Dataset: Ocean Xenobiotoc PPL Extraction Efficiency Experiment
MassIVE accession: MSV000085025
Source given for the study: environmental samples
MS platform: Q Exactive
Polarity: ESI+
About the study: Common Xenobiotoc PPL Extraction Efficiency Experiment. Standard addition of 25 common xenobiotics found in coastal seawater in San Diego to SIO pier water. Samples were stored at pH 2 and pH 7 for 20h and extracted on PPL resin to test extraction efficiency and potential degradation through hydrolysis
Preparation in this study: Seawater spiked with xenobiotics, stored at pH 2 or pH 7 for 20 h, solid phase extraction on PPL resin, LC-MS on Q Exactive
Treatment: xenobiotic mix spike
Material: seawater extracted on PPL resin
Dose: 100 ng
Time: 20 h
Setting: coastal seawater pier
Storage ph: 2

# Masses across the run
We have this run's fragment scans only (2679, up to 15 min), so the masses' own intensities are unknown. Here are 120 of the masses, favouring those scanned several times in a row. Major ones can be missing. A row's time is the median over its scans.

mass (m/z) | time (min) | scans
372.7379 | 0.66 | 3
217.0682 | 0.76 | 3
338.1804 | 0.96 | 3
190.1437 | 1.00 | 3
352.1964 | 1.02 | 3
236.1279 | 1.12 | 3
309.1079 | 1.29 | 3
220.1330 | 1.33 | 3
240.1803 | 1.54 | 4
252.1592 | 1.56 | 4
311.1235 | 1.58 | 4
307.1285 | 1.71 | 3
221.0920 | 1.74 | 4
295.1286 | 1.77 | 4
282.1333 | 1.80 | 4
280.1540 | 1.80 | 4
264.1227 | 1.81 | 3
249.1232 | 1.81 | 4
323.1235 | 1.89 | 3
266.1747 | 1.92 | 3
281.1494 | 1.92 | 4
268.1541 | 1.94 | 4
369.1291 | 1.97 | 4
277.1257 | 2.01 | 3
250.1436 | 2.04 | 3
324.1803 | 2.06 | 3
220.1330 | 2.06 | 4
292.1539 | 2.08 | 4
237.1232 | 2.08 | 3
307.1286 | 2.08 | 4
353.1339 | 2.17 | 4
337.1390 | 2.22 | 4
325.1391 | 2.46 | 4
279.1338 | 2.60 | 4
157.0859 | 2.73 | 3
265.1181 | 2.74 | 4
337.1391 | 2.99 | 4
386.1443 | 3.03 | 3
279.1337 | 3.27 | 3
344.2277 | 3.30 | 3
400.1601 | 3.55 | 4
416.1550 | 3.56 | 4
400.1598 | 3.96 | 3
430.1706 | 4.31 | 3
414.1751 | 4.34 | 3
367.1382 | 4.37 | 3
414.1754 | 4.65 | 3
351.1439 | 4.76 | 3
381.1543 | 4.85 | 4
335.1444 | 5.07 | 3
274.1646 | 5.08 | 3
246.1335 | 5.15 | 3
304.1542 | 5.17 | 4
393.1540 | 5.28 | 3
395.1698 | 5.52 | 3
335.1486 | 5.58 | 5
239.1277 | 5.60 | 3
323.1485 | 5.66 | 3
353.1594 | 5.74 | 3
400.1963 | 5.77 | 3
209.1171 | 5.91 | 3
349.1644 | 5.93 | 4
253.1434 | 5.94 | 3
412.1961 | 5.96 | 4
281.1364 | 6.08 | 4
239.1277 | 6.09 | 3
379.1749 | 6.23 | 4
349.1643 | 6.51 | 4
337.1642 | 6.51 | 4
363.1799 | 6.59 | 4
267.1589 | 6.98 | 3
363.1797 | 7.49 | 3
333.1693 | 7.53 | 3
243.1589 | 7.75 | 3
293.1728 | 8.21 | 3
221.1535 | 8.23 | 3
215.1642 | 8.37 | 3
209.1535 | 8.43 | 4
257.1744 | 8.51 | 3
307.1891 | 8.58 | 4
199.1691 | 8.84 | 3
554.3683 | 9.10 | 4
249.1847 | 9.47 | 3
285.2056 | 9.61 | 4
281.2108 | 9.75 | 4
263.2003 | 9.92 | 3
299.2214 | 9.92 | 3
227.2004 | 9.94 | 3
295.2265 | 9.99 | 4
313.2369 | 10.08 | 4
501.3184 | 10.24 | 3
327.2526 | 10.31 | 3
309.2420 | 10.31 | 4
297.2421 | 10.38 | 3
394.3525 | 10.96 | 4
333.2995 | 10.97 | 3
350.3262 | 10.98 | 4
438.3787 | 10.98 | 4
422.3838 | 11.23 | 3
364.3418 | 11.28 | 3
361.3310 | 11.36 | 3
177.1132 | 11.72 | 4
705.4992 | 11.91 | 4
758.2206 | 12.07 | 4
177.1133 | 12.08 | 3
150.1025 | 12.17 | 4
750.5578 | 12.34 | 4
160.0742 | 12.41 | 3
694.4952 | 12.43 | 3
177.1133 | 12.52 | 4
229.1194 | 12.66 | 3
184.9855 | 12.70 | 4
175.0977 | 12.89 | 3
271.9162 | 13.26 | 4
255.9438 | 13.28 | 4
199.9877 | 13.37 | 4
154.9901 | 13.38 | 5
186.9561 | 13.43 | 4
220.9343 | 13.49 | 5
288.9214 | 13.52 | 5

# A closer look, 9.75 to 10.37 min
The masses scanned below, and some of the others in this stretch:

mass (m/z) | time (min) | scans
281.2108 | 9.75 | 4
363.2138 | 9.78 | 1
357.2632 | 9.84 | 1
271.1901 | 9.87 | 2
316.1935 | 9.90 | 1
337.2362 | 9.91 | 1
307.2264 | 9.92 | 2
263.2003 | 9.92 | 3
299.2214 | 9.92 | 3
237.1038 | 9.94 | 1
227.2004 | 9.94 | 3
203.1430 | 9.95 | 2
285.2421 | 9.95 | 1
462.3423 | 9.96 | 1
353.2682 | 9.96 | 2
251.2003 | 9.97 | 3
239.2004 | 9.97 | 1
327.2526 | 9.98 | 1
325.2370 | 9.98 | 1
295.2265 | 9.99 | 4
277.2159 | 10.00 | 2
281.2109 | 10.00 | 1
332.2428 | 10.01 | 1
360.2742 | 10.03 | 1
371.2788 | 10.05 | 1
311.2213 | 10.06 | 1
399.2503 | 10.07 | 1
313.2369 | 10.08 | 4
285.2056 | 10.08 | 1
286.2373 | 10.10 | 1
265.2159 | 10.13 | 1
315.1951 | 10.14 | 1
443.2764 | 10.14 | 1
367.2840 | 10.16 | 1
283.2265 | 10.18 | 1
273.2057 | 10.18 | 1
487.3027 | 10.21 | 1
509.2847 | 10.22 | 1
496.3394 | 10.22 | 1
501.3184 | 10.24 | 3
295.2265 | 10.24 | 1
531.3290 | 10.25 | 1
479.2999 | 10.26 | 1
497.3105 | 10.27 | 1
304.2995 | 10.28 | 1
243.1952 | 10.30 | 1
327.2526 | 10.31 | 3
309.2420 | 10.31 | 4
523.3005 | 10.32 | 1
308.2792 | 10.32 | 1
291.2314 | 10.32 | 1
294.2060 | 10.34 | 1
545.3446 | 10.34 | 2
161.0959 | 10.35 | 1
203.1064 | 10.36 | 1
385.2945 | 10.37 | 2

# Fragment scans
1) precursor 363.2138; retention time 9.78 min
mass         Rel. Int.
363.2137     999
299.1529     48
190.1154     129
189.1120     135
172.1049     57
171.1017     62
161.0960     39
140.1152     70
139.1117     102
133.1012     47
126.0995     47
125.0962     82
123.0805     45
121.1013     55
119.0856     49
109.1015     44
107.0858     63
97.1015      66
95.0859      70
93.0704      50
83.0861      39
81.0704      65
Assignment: Ion formula C19H32NaO5+; adduct and structure open. Another ion of the same compound would help confirm this.
Fragment ions:
81.0704 = C6H9+
83.0861 = C6H11+
93.0704 = C7H9+
95.0859 = C7H11+
97.1015 = C7H13+
107.0858 = C8H11+
109.1015 = C8H13+
119.0856 = C9H11+
125.0962 = C8H13O+
133.1012 = C10H13+
139.1117 = C9H15O+
161.0960 = C11H13O+
171.1017 = C9H15O3+
189.1120 = C9H17O4+
363.2137 = precursor

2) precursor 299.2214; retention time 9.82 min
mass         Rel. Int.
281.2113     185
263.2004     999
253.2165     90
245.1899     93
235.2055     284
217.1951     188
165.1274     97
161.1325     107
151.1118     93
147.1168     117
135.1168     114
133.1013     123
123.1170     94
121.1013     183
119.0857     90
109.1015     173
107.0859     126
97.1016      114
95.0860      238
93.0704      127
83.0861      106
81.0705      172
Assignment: Ion formula C17H31O4+; adduct and structure open.
Fragment ions:
81.0705 = C6H9+
83.0861 = C6H11+
93.0704 = C7H9+
95.0860 = C7H11+
97.1016 = C7H13+
107.0859 = C8H11+
109.1015 = C8H13+
119.0857 = C9H11+
123.1170 = C9H15+
133.1013 = C10H13+
135.1168 = C10H15+
147.1168 = C11H15+
151.1118 = C10H15O+
161.1325 = C12H17+
165.1274 = C11H17O+
217.1951 = C16H25+
235.2055 = C16H27O+
245.1899 = C17H25O+
253.2165 = C16H29O2+
263.2004 = C17H27O2+
281.2113 = C17H29O3+

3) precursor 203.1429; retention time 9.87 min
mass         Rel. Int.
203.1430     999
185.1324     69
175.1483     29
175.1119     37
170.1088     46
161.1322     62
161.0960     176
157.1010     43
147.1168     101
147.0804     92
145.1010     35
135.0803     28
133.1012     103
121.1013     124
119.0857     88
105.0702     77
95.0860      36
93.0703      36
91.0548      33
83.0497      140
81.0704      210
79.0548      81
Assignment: Ion formula C14H19O+; adduct and structure open.
Fragment ions:
79.0548 = C6H7+
81.0704 = C6H9+
83.0497 = C5H7O+
91.0548 = C7H7+
93.0703 = C7H9+
95.0860 = C7H11+
105.0702 = C8H9+
119.0857 = C9H11+
133.1012 = C10H13+
135.0803 = C9H11O+
145.1010 = C11H13+
147.0804 = C10H11O+
147.1168 = C11H15+
157.1010 = C12H13+
161.0960 = C11H13O+
161.1322 = C12H17+
170.1088 = C13H14+•
175.1119 = C12H15O+
175.1483 = C13H19+
185.1324 = C14H17+
203.1430 = precursor

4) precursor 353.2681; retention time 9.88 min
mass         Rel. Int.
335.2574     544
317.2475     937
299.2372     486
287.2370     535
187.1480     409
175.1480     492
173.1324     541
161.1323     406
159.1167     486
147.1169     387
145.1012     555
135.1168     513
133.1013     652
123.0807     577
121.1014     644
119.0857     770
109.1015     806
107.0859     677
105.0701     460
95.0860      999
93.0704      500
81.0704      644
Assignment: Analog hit: FA 18:2;O3 | [M+H-H2O]+ | delta +42.0470 | +C3H6. Ion formula C21H37O4+. The scaffold is a hypothesis.
Fragment ions:
81.0704 = C6H9+
93.0704 = C7H9+
95.0860 = C7H11+
105.0701 = C8H9+
107.0859 = C8H11+
109.1015 = C8H13+
119.0857 = C9H11+
133.1013 = C10H13+
135.1168 = C10H15+
145.1012 = C11H13+
147.1169 = C11H15+
159.1167 = C12H15+
161.1323 = C12H17+
173.1324 = C13H17+
175.1480 = C13H19+
187.1480 = C14H19+
299.2372 = C21H31O+
317.2475 = C21H33O2+

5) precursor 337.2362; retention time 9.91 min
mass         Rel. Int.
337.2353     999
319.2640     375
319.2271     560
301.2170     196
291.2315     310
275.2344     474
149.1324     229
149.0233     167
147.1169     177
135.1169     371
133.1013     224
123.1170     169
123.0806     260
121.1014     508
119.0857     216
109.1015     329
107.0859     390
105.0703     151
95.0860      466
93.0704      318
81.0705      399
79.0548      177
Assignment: Losses from the precursor: H2O to 319.2271, 2 H2O to 301.2170, CH2O2 to 291.2315. Low-mass fragments fit 147.1169 C11H15+, 135.1169 C10H15+, 133.1013 C10H13+, 123.1170 C9H15+, 119.0857 C9H11+, 109.1015 C8H13+, 107.0859 C8H11+, 105.0703 C8H9+, 95.0860 C7H11+, 93.0704 C7H9+, 81.0705 C6H9+, 79.0548 C6H7+. No confident formula. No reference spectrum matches.

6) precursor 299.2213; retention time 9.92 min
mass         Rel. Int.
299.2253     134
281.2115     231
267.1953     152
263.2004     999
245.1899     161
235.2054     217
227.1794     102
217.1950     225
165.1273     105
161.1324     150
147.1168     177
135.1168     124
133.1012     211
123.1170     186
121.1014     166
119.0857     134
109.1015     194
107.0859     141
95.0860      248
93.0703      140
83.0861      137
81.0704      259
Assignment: Ion formula C17H31O4+; adduct and structure open.
Fragment ions:
81.0704 = C6H9+
83.0861 = C6H11+
93.0703 = C7H9+
95.0860 = C7H11+
107.0859 = C8H11+
109.1015 = C8H13+
119.0857 = C9H11+
123.1170 = C9H15+
133.1012 = C10H13+
135.1168 = C10H15+
147.1168 = C11H15+
161.1324 = C12H17+
165.1273 = C11H17O+
217.1950 = C16H25+
227.1794 = C17H23+
235.2054 = C16H27O+
245.1899 = C17H25O+
263.2004 = C17H27O2+
267.1953 = C16H27O3+
281.2115 = C17H29O3+
299.2253 = precursor

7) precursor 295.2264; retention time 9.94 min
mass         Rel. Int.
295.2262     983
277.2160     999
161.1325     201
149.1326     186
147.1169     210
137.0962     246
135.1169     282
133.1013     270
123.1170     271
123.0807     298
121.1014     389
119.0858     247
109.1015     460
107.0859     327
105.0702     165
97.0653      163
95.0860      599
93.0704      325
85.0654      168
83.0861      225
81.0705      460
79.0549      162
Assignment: Ion formula C18H31O3+; adduct and structure open.
Fragment ions:
79.0549 = C6H7+
81.0705 = C6H9+
83.0861 = C6H11+
85.0654 = C5H9O+
93.0704 = C7H9+
95.0860 = C7H11+
97.0653 = C6H9O+
105.0702 = C8H9+
107.0859 = C8H11+
109.1015 = C8H13+
119.0858 = C9H11+
123.1170 = C9H15+
133.1013 = C10H13+
135.1169 = C10H15+
137.0962 = C9H13O+
147.1169 = C11H15+
149.1326 = C11H17+
161.1325 = C12H17+
295.2262 = precursor

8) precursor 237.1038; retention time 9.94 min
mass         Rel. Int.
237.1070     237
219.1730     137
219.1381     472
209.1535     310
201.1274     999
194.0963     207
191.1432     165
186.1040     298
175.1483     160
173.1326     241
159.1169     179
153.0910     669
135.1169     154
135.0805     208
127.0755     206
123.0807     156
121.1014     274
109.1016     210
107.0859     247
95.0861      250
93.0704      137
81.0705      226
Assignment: Best ion formula, uncertain: C14H18ClO+.
Fragment ions:
81.0705 = C6H9+
93.0704 = C7H9+
95.0861 = C7H11+
107.0859 = C8H11+
109.1016 = C8H13+
135.0805 = C9H11O+
135.1169 = C10H15+
159.1169 = C12H15+
173.1326 = C13H17+
201.1274 = C14H17O+
237.1070 = precursor

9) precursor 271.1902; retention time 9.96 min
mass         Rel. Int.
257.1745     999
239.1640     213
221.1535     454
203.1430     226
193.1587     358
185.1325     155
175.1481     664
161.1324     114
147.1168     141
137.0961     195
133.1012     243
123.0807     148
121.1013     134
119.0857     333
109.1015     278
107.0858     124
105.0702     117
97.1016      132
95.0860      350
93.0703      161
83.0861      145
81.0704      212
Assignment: Tentatively the lipid FA 14:2;O2 methyl ester (C15H26O4, [M+H]+).
Fragment ions:
81.0704 = C6H9+
83.0861 = C6H11+
93.0703 = C7H9+
95.0860 = C7H11+
97.1016 = C7H13+
105.0702 = C8H9+
107.0858 = C8H11+
109.1015 = C8H13+
119.0857 = C9H11+
133.1012 = C10H13+
137.0961 = C9H13O+
147.1168 = C11H15+
161.1324 = C12H17+
175.1481 = C13H19+
185.1325 = C14H17+
193.1587 = C13H21O+
203.1430 = C14H19O+
221.1535 = C14H21O2+
239.1640 = C14H23O3+
257.1745 = C14H25O4+

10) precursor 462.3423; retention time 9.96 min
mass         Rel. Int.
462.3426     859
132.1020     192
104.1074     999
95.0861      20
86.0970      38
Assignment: Ion formula C24H48NO7+; adduct and structure open.
Fragment ions:
104.1074 = C5H14NO+
132.1020 = C6H14NO2+
462.3426 = precursor

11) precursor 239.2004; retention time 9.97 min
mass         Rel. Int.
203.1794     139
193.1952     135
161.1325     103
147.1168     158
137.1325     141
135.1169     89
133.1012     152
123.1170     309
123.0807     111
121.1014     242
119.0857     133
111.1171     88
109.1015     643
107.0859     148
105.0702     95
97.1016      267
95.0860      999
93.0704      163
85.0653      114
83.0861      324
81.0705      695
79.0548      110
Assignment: Level 3: related to FA 20:3, with -C5H8 (-68.0626 Da). Ion C15H27O2+, neutral C15H26O2. Treat the relationship as a lead only.
Fragment ions:
79.0548 = C6H7+
81.0705 = C6H9+
83.0861 = C6H11+
85.0653 = C5H9O+
93.0704 = C7H9+
95.0860 = C7H11+
97.1016 = C7H13+
105.0702 = C8H9+
107.0859 = C8H11+
109.1015 = C8H13+
111.1171 = C8H15+
119.0857 = C9H11+
123.1170 = C9H15+
135.1169 = C10H15+
137.1325 = C10H17+
161.1325 = C12H17+

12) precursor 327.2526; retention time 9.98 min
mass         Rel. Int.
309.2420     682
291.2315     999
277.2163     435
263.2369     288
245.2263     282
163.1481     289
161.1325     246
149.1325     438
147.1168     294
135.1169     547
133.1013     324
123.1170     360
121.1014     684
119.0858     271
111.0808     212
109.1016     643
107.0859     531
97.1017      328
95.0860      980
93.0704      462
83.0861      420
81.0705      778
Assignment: Ion formula C19H35O4+; adduct and structure open.
Fragment ions:
81.0705 = C6H9+
83.0861 = C6H11+
93.0704 = C7H9+
95.0860 = C7H11+
97.1017 = C7H13+
107.0859 = C8H11+
109.1016 = C8H13+
111.0808 = C7H11O+
119.0858 = C9H11+
123.1170 = C9H15+
133.1013 = C10H13+
135.1169 = C10H15+
147.1168 = C11H15+
149.1325 = C11H17+
161.1325 = C12H17+
163.1481 = C12H19+
245.2263 = C18H29+
263.2369 = C18H31O+
277.2163 = C18H29O2+

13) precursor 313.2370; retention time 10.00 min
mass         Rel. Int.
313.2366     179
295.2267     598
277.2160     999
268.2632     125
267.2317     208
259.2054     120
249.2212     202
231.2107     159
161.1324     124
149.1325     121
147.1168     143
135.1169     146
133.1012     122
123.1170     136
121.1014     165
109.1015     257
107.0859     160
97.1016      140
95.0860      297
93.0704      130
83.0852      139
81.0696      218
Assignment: Ion C18H33O4+, likely [M+H]+ of C18H32O4; structure open.
Fragment ions:
81.0696 = C6H9+
83.0852 = C6H11+
93.0704 = C7H9+
95.0860 = C7H11+
97.1016 = C7H13+
107.0859 = C8H11+
109.1015 = C8H13+
123.1170 = C9H15+
133.1012 = C10H13+
135.1169 = C10H15+
147.1168 = C11H15+
149.1325 = C11H17+
161.1324 = C12H17+
231.2107 = C17H27+
249.2212 = C17H29O+
259.2054 = C18H27O+
267.2317 = C17H31O2+
277.2160 = C18H29O2+
295.2267 = C18H31O3+
313.2366 = precursor

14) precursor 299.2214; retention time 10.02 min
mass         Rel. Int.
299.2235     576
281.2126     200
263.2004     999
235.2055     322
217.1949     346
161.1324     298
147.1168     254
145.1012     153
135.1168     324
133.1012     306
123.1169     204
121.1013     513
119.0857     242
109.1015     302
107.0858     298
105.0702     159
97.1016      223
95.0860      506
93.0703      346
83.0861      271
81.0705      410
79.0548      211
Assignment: Ion formula C17H31O4+; adduct and structure open.
Fragment ions:
79.0548 = C6H7+
81.0705 = C6H9+
83.0861 = C6H11+
93.0703 = C7H9+
95.0860 = C7H11+
97.1016 = C7H13+
105.0702 = C8H9+
107.0858 = C8H11+
109.1015 = C8H13+
119.0857 = C9H11+
123.1169 = C9H15+
133.1012 = C10H13+
135.1168 = C10H15+
145.1012 = C11H13+
147.1168 = C11H15+
161.1324 = C12H17+
217.1949 = C16H25+
235.2055 = C16H27O+
263.2004 = C17H27O2+
281.2126 = C17H29O3+
299.2235 = precursor

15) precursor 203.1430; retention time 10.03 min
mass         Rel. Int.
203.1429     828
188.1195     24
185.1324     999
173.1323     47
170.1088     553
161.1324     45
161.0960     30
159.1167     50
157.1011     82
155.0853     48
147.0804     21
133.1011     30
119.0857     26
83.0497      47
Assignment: Ion C14H19O+, likely [M+H]+ of C14H18O; structure open.
Fragment ions:
83.0497 = C5H7O+
155.0853 = C12H11+
157.1011 = C12H13+
159.1167 = C12H15+
161.1324 = C12H17+
170.1088 = C13H14+•
173.1323 = C13H17+
185.1324 = C14H17+
203.1429 = precursor

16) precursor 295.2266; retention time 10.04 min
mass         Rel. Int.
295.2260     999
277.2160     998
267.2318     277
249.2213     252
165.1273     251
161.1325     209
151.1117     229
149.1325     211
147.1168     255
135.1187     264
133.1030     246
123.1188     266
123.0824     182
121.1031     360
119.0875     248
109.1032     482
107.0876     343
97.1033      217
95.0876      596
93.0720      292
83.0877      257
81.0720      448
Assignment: Ion formula C18H31O3+; adduct and structure open. This scan alone may not settle the call. Some main peaks are unassigned, so the spectrum may be mixed.

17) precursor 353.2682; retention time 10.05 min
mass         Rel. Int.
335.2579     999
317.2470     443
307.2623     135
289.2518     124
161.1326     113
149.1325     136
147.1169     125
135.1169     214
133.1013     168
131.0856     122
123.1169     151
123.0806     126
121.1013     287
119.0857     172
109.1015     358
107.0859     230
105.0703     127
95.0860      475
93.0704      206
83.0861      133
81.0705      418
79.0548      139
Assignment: Ion formula C21H37O4+; adduct and structure open.
Fragment ions:
79.0548 = C6H7+
81.0705 = C6H9+
83.0861 = C6H11+
93.0704 = C7H9+
95.0860 = C7H11+
105.0703 = C8H9+
107.0859 = C8H11+
109.1015 = C8H13+
119.0857 = C9H11+
123.1169 = C9H15+
131.0856 = C10H11+
133.1013 = C10H13+
135.1169 = C10H15+
147.1169 = C11H15+
149.1325 = C11H17+
161.1326 = C12H17+

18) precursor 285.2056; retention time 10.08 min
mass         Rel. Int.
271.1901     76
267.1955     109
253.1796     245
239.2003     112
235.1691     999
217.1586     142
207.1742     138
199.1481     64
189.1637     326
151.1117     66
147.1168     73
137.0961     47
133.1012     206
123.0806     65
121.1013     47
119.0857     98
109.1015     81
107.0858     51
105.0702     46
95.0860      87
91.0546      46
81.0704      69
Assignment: Ion C16H29O4+, likely [M+H]+ of C16H28O4; structure open.
Fragment ions:
81.0704 = C6H9+
91.0546 = C7H7+
95.0860 = C7H11+
105.0702 = C8H9+
107.0858 = C8H11+
109.1015 = C8H13+
119.0857 = C9H11+
133.1012 = C10H13+
137.0961 = C9H13O+
147.1168 = C11H15+
151.1117 = C10H15O+
189.1637 = C14H21+
199.1481 = C15H19+
207.1742 = C14H23O+
217.1586 = C15H21O+
235.1691 = C15H23O2+
239.2003 = C15H27O2+
253.1796 = C15H25O3+
267.1955 = C16H27O3+

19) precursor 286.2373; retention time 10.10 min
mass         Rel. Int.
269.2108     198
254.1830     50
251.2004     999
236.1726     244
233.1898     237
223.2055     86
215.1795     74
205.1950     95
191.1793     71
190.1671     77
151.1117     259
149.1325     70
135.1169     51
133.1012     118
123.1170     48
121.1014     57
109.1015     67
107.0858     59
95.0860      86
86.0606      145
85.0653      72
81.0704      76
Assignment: Ion C16H32NO3+, likely [M+NH4]+ of C16H28O3; structure open.
Fragment ions:
81.0704 = C6H9+
85.0653 = C5H9O+
95.0860 = C7H11+
107.0858 = C8H11+
109.1015 = C8H13+
123.1170 = C9H15+
133.1012 = C10H13+
135.1169 = C10H15+
149.1325 = C11H17+
151.1117 = C10H15O+
191.1793 = C14H23+
205.1950 = C15H25+
215.1795 = C16H23+
223.2055 = C15H27O+
233.1898 = C16H25O+
251.2004 = C16H27O2+

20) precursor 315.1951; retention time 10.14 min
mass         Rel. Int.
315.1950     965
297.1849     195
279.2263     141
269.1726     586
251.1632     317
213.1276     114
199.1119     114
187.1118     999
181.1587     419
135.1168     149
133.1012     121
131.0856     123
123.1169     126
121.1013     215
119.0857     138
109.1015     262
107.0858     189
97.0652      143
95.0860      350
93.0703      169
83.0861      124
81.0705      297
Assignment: Ion formula C20H27O3+; adduct and structure open.
Fragment ions:
81.0705 = C6H9+
83.0861 = C6H11+
93.0703 = C7H9+
95.0860 = C7H11+
97.0652 = C6H9O+
107.0858 = C8H11+
109.1015 = C8H13+
119.0857 = C9H11+
123.1169 = C9H15+
131.0856 = C10H11+
133.1012 = C10H13+
135.1168 = C10H15+
181.1587 = C12H21O+
187.1118 = C13H15O+
199.1119 = C14H15O+
213.1276 = C15H17O+
297.1849 = C20H25O2+
315.1950 = precursor

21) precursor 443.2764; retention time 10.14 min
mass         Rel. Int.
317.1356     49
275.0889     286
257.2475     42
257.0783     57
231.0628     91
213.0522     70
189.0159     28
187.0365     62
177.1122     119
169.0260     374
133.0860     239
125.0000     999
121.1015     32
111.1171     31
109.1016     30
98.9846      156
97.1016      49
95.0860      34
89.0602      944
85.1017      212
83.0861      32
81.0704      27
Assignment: [M+H]+ of C20H43O8P; a weak lead is CCCCCCCCCCCCOCCOCCOCCOCCOP(=O)(O)O or something close to it.
Fragment ions:
85.1017 = C6H13+
89.0602 = C4H9O2+
97.1016 = C7H13+
98.9846 = H4O4P+
125.0000 = C2H6O4P+
133.0860 = C6H13O3+
169.0260 = C4H10O5P+
177.1122 = C8H17O4+
187.0365 = C4H12O6P+
213.0522 = C6H14O6P+
231.0628 = C6H16O7P+
257.0783 = C8H18O7P+
257.2475 = C16H33O2+
275.0889 = C8H20O8P+

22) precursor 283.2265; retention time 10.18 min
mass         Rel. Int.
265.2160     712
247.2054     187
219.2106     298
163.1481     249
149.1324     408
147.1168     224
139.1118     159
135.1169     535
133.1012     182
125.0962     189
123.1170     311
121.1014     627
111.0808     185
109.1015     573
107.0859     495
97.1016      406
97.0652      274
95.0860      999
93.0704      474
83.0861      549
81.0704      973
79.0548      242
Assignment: Ion formula C17H31O3+; adduct and structure open.
Fragment ions:
79.0548 = C6H7+
81.0704 = C6H9+
83.0861 = C6H11+
93.0704 = C7H9+
95.0860 = C7H11+
97.0652 = C6H9O+
97.1016 = C7H13+
107.0859 = C8H11+
109.1015 = C8H13+
111.0808 = C7H11O+
123.1170 = C9H15+
125.0962 = C8H13O+
133.1012 = C10H13+
135.1169 = C10H15+
139.1118 = C9H15O+
147.1168 = C11H15+
149.1324 = C11H17+
163.1481 = C12H19+
219.2106 = C16H27+
247.2054 = C17H27O+
265.2160 = C17H29O2+

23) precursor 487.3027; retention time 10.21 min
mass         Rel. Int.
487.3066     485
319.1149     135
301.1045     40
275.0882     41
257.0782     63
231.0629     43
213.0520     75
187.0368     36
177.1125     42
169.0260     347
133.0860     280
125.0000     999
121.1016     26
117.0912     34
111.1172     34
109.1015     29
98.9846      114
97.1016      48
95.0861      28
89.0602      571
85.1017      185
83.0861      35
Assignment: [M+H]+ of C22H47O9P; a weak lead is CCCCCCCCCCCCOCCOCCOCCOCCOCCOP(=O)(O)O or something close to it. Likely class: Organic phosphoric acids and derivatives.
Fragment ions:
85.1017 = C6H13+
89.0602 = C4H9O2+
97.1016 = C7H13+
98.9846 = H4O4P+
125.0000 = C2H6O4P+
133.0860 = C6H13O3+
169.0260 = C4H10O5P+
177.1125 = C8H17O4+
213.0520 = C6H14O6P+
231.0629 = C6H16O7P+
257.0782 = C8H18O7P+
487.3066 = precursor

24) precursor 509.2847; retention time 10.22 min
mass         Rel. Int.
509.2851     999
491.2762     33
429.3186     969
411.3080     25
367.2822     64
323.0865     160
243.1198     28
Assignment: Elutes with scan 23, and the two masses fit one molecule, C22H47O9P, as [M+H]+ there and [M+Na]+ here. [M+Na]+ of C22H47O9P; a weak lead is CCCCCCCCCCCCOCCOCCOCCOCCOCCOP(=O)(O)O or something close to it.
Fragment ions:
367.2822 = C20H40NaO4+
429.3186 = C22H46NaO6+
509.2851 = precursor

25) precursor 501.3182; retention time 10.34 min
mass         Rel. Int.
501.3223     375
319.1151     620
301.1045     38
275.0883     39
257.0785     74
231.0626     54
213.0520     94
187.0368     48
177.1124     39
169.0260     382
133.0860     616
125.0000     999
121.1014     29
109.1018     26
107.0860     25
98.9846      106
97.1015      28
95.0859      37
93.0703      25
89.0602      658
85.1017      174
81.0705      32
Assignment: [M+H]+ of C23H49O9P; a weak lead is CCCCCCCCCCCCCOCCOCCOCCOCCOCCOP(=O)(O)O or something close to it. Likely class: Organic phosphoric acids and derivatives.
Fragment ions:
85.1017 = C6H13+
89.0602 = C4H9O2+
98.9846 = H4O4P+
125.0000 = C2H6O4P+
133.0860 = C6H13O3+
169.0260 = C4H10O5P+
187.0368 = C4H12O6P+
213.0520 = C6H14O6P+
231.0626 = C6H16O7P+
257.0785 = C8H18O7P+
501.3223 = precursor
Chance of each structure for C23H49O9P [M+H]+:
CCCCCCCCCCCCCOCCOCCOCCOCCOCCOP(=O)(O)O (13%)
not listed (87%)

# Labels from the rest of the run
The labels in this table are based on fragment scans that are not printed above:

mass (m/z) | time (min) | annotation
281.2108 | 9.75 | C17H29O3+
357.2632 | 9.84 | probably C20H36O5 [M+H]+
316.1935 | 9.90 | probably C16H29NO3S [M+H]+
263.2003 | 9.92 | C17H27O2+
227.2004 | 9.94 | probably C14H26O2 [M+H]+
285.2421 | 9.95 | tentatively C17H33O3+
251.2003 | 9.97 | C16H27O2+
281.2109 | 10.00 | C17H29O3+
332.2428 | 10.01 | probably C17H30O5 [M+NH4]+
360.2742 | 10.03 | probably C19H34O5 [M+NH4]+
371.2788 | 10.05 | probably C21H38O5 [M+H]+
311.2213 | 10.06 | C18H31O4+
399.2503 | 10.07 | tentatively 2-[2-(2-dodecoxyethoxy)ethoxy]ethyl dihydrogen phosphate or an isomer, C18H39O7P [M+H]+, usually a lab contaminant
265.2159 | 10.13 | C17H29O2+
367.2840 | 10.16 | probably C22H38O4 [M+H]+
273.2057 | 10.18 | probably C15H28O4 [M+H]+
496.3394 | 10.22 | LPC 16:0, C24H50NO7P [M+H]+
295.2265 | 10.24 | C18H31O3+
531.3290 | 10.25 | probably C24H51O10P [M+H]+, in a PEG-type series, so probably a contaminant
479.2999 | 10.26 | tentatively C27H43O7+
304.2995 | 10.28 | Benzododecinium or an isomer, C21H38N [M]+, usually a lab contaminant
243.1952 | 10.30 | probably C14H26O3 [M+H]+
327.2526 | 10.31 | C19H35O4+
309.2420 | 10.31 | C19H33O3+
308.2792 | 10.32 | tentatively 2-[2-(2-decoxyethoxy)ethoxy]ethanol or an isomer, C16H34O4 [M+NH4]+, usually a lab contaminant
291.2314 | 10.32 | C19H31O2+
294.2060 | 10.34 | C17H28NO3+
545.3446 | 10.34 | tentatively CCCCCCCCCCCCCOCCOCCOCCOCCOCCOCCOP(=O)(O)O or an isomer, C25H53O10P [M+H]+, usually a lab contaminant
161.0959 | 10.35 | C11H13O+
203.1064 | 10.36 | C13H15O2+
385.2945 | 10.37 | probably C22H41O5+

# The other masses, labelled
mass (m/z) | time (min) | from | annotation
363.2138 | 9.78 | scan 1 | probably C19H32NaO5+
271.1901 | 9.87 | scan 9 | tentatively FA 14:2;O2 methyl ester, C15H26O4 [M+H]+
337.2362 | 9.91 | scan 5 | no label
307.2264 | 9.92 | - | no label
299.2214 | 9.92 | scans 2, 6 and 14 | C17H31O4+
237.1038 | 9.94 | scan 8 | tentatively C14H18ClO+
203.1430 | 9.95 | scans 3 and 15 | probably C14H18O [M+H]+
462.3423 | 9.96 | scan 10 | C24H48NO7+
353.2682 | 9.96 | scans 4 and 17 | C21H37O4+
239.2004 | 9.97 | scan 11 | C15H27O2+
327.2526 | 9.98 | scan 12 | C19H35O4+
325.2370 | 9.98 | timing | probably [M+H-H2O]+ of the molecule that gives 360.2742 (C19H34O5)
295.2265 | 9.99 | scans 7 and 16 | C18H31O3+
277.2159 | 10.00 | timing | probably [M+H-2H2O]+ of the molecule that gives 313.2369 (C18H32O4)
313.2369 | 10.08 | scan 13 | probably C18H32O4 [M+H]+
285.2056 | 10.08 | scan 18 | probably C16H28O4 [M+H]+
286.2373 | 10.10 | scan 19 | probably C16H28O3 [M+NH4]+
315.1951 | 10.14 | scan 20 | C20H27O3+
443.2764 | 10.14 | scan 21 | tentatively CCCCCCCCCCCCOCCOCCOCCOCCOP(=O)(O)O or an isomer, C20H43O8P [M+H]+, usually a lab contaminant
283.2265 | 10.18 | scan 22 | C17H31O3+
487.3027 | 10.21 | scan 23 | tentatively CCCCCCCCCCCCOCCOCCOCCOCCOCCOP(=O)(O)O or an isomer, C22H47O9P [M+H]+, usually a lab contaminant
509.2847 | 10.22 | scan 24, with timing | probably [M+Na]+ of the molecule that gives 487.3027 (tentatively CCCCCCCCCCCCOCCOCCOCCOCCOCCOP(=O)(O)O or an isomer), usually a lab contaminant
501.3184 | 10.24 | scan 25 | tentatively CCCCCCCCCCCCCOCCOCCOCCOCCOCCOP(=O)(O)O or an isomer, C23H49O9P [M+H]+, usually a lab contaminant
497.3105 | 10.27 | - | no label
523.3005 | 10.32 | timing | probably [M+Na]+ of the molecule that gives 501.3184 (tentatively CCCCCCCCCCCCCOCCOCCOCCOCCOCCOP(=O)(O)O or an isomer), usually a lab contaminant

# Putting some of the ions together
- At 10.03 min, 2 masses probably come from one molecule, C19H34O5: 360.2742 [M+NH4]+ and 325.2370 [M+H-H2O]+.
- At 10.08 min, 2 masses probably come from one molecule, C18H32O4: 313.2369 [M+H]+ and 277.2159 [M+H-2H2O]+.
- At 10.21 min, 2 masses probably come from one molecule, tentatively CCCCCCCCCCCCOCCOCCOCCOCCOCCOP(=O)(O)O or an isomer (C22H47O9P), usually a lab contaminant: 487.3027 [M+H]+ and 509.2847 [M+Na]+.
- At 10.24 min, 2 masses probably come from one molecule, tentatively CCCCCCCCCCCCCOCCOCCOCCOCCOCCOP(=O)(O)O or an isomer (C23H49O9P), usually a lab contaminant: 501.3184 [M+H]+ and 523.3005 [M+Na]+.